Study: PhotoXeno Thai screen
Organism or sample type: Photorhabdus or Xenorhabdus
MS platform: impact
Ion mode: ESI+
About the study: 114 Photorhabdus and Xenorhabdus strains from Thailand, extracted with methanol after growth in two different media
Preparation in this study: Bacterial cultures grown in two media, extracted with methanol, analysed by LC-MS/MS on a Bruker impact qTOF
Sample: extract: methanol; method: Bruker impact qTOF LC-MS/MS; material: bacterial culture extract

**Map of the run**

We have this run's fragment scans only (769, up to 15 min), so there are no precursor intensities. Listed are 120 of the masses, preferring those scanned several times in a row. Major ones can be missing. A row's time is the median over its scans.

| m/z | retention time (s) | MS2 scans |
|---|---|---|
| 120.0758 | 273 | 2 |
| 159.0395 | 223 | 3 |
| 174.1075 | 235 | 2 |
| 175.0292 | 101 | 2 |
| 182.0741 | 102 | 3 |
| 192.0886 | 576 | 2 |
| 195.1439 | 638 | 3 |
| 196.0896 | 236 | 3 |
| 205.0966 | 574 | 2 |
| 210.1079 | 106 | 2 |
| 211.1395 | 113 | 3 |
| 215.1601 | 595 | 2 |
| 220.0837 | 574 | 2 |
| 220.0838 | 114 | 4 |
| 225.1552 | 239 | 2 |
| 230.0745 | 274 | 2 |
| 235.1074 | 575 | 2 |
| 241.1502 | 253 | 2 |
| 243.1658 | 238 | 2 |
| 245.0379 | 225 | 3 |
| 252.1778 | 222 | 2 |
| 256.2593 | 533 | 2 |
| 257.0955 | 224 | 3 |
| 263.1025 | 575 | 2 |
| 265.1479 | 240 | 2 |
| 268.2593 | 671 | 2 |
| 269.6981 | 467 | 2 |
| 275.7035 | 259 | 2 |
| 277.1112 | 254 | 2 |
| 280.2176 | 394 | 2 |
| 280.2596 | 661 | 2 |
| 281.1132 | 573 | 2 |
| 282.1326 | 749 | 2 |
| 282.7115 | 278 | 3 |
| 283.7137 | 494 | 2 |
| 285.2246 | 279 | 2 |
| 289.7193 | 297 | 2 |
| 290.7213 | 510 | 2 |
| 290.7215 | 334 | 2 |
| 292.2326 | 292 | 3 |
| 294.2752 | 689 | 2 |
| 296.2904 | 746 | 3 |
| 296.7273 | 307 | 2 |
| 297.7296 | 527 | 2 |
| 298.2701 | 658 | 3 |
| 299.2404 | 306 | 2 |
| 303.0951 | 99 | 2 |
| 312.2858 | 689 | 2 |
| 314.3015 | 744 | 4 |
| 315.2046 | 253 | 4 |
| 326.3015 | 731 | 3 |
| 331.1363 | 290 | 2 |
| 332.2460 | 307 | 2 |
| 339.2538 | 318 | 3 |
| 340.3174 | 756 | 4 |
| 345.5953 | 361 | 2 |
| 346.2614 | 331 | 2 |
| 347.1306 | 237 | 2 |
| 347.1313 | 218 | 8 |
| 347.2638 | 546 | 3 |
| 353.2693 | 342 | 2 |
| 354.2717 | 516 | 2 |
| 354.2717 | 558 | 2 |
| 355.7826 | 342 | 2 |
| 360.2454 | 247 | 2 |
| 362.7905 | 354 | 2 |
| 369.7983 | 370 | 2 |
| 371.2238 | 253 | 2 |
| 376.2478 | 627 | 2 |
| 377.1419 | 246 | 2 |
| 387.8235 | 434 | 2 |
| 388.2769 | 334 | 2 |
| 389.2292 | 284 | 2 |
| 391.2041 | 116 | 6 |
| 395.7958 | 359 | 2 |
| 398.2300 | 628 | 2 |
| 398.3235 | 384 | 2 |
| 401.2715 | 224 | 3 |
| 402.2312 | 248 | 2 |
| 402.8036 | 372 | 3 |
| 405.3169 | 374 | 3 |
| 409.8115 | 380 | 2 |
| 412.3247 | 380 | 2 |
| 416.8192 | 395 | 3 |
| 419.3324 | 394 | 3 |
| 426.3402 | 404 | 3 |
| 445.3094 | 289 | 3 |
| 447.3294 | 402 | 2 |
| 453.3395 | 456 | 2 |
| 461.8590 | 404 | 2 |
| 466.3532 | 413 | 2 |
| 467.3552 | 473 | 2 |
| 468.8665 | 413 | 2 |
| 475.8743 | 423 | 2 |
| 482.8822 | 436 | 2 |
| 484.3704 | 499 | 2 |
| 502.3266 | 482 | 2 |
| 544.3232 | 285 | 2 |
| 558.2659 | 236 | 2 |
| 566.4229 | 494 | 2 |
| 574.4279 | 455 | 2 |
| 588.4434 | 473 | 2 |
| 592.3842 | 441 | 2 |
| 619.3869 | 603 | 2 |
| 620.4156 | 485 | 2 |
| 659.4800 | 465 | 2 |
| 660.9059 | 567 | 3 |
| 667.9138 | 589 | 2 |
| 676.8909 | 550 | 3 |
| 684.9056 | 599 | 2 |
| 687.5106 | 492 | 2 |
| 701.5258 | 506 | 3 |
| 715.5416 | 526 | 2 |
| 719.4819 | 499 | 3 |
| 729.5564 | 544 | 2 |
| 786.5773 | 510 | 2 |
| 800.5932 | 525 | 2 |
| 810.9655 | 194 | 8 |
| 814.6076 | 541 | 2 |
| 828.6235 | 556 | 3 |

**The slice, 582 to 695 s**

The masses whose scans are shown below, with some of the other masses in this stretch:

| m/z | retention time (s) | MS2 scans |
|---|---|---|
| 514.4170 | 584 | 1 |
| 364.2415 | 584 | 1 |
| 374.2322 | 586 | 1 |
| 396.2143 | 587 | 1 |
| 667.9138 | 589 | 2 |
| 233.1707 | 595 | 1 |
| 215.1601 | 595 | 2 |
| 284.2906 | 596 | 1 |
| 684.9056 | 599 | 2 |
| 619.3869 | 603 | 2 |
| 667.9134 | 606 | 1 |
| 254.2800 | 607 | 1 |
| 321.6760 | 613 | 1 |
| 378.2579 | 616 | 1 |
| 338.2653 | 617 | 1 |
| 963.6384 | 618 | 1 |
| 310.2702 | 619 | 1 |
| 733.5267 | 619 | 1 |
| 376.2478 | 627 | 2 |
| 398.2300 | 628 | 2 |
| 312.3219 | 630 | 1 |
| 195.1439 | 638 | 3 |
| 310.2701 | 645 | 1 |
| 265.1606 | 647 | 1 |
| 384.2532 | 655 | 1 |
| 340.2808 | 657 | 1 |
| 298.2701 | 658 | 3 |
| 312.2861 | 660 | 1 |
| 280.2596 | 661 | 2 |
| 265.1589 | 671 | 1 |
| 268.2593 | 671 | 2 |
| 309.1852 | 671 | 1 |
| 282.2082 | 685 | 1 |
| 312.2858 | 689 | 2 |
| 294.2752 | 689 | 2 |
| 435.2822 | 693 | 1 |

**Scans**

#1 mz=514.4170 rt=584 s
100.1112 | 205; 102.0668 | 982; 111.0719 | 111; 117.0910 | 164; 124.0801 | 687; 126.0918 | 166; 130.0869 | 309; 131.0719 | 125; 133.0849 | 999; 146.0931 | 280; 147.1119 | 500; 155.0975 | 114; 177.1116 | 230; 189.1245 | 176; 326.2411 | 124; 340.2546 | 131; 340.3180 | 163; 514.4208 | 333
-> Ion C28H56N3O5+, likely [M+H]+ of C28H55N3O5; structure open.
Possible structures for C28H55N3O5 [M+H]+ (probability): 6% CCCCCCCCCCCCCC(O)CC(=O)NC(C(=O)NC(CCCCN)C(=O)O)C(C)CC (in silico); 4% CCCCCCCCCCCCCC(O)CC(=O)NC(CC(C)C)C(=O)NC(CCCCN)C(=O)O (in silico); 90% other
Assigned peaks: 514.4208 = precursor; 340.3180 = C21H42NO2+; 340.2546 = C18H34N3O3+; 326.2411 = C17H32N3O3+; 147.1119 = C6H15N2O2+; 130.0869 = C6H12NO2+; 126.0918 = C7H12NO+; 117.0910 = C6H13O2+; 100.1112 = C6H14N+

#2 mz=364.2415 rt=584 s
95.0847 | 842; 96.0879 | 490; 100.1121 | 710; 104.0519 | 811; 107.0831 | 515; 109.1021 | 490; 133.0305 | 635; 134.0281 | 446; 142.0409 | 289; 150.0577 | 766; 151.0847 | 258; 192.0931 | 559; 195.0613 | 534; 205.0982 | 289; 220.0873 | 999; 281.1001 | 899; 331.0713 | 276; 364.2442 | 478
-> Tentative composition C19H35NNaO4+. Another ion of the same compound would help confirm this. Much of the strong signal is not assigned to this ion.

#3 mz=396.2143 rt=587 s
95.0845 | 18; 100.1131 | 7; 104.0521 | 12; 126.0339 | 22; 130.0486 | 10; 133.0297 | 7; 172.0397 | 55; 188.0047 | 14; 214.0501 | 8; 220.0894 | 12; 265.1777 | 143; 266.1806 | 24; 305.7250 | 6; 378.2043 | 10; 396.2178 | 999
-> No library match. Formula candidates: C16H34N3O6S+ 0.24.

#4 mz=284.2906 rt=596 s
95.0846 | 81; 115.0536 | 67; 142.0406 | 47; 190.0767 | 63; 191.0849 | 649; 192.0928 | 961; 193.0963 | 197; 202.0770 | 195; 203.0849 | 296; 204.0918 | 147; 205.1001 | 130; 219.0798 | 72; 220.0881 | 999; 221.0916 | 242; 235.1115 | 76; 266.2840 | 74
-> Tentative composition C18H38NO+. This scan alone may not settle the call. Much of the strong signal is not assigned to this ion.

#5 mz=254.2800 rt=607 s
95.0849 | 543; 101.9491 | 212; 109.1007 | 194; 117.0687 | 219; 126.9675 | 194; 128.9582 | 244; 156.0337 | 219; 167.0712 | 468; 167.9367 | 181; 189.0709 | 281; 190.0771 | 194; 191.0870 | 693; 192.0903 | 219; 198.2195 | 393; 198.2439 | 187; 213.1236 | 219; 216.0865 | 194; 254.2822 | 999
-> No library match. No confident formula. Neutral losses: C4H8 to 198.2195.

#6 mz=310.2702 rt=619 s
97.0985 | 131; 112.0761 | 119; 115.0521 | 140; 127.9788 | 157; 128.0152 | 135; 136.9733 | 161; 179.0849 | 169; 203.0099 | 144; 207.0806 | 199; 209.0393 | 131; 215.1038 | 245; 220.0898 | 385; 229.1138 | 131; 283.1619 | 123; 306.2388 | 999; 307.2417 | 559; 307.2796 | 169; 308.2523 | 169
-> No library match. No confident formula.

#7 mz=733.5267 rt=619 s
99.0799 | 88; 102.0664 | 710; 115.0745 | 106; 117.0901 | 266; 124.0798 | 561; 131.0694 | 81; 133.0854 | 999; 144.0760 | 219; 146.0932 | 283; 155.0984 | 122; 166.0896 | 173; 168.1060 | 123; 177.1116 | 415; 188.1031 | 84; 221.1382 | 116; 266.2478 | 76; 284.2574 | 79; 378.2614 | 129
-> Ion C40H74N2NaO8+, likely [2M+Na]+ of C20H37NO4; structure open. Another ion of the same compound would help confirm this.
Assigned peaks: 284.2574 = C17H34NO2+; 266.2478 = C17H32NO+; 188.1031 = C10H15NNaO+; 146.0932 = C8H13NNa+; 144.0760 = C8H11NNa+; 131.0694 = C6H11O3+; 117.0901 = C6H13O2+; 115.0745 = C6H11O2+; 99.0799 = C6H11O+

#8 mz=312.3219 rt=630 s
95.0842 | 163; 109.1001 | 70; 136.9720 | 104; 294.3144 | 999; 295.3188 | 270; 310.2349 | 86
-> Ion C20H42NO+, likely [M+H]+ of C20H41NO; structure open.
Assigned peaks: 294.3144 = C20H40N+; 109.1001 = C8H13+; 95.0842 = C7H11+

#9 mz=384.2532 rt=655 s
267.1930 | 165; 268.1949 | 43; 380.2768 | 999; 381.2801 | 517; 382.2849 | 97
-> The ion is C21H38NO3S+. Another ion of the same compound would help confirm this. Much of the strong signal is not assigned to this ion.

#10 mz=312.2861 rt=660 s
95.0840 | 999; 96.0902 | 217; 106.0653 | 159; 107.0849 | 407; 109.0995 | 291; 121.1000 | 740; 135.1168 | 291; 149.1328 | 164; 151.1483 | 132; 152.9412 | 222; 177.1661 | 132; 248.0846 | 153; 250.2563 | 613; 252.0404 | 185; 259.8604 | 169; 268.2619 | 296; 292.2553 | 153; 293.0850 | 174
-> Tentative composition C19H38NO2+.
Assigned peaks: 268.2619 = C17H34NO+; 151.1483 = C11H19+; 149.1328 = C11H17+; 135.1168 = C10H15+; 121.1000 = C9H13+; 109.0995 = C8H13+; 107.0849 = C8H11+; 106.0653 = C7H8N+; 95.0840 = C7H11+

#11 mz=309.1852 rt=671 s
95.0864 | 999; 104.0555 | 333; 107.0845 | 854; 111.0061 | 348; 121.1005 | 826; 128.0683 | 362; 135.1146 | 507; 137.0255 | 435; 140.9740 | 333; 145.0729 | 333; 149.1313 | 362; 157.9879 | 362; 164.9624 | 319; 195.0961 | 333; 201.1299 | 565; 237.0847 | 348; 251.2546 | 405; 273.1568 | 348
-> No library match. No confident formula. Low-mass fragments fit 95.0864 C7H11+.

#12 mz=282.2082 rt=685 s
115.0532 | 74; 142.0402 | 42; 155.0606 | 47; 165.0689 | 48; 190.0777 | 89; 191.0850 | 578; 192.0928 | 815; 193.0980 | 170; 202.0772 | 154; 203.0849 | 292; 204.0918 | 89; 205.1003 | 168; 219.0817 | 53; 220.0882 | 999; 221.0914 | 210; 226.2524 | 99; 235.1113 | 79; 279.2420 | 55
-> Reads as calcium adduct ion (CaC15H32NO+).

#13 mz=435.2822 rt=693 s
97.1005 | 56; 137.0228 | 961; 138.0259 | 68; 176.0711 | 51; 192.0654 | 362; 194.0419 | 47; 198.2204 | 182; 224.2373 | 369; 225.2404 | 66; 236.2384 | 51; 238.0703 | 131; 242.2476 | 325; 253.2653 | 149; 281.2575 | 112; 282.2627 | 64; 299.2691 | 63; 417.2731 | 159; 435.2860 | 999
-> Tentative composition C24H39N2O5+.
Assigned peaks: 435.2860 = precursor; 417.2731 = C24H37N2O4+; 281.2575 = C17H33N2O+; 253.2653 = C16H33N2+; 242.2476 = C15H32NO+; 238.0703 = C11H12NO5+; 236.2384 = C16H30N+; 224.2373 = C15H30N+; 198.2204 = C13H28N+; 194.0419 = C9H8NO4+; 192.0654 = C10H10NO3+; 176.0711 = C10H10NO2+; 137.0228 = C7H5O3+; 97.1005 = C7H13+

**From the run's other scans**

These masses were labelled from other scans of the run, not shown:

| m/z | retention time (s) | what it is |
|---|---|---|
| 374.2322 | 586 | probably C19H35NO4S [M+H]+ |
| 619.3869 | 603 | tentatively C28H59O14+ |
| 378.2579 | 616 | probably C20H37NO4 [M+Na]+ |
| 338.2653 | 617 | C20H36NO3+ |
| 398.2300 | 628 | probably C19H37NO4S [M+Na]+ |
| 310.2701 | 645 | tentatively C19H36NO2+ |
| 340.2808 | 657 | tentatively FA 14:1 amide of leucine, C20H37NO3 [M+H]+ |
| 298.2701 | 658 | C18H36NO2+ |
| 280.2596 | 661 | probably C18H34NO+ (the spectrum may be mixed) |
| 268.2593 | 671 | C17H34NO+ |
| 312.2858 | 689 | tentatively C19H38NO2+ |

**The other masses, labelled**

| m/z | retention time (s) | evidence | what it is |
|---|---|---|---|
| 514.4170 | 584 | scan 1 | probably C28H55N3O5 [M+H]+ |
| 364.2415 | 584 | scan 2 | tentatively C19H35NNaO4+ (the spectrum may be mixed) |
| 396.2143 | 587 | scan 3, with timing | probably [M+Na]+ of the molecule that gives 374.2322 (C19H35NO4S) |
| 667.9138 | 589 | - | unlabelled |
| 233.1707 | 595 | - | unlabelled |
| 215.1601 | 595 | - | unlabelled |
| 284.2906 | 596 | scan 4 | tentatively C18H38NO+ (the spectrum may be mixed) |
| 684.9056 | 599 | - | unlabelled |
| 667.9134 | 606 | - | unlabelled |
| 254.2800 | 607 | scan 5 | unlabelled |
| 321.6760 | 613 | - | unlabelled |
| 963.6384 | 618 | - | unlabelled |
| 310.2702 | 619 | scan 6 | unlabelled |
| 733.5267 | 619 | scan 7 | probably C20H37NO4 [2M+Na]+ |
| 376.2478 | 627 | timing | probably [M+H]+ of the molecule that gives 398.2300 (C19H37NO4S) |
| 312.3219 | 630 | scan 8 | probably C20H41NO [M+H]+ |
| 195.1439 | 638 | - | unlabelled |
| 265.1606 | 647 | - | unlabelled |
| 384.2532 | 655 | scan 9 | probably C21H38NO3S+ (the spectrum may be mixed) |
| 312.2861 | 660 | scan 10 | tentatively C19H38NO2+ |
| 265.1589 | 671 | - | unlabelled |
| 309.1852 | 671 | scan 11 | unlabelled |
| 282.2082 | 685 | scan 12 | probably a calcium adduct ion |
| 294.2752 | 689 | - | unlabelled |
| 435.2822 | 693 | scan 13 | tentatively C24H39N2O5+ |

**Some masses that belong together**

- At 586 s, 2 masses probably come from one molecule, C19H35NO4S: 374.2322 [M+H]+ and 396.2143 [M+Na]+.
- At 628 s, 2 masses probably come from one molecule, C19H37NO4S: 398.2300 [M+Na]+ and 376.2478 [M+H]+.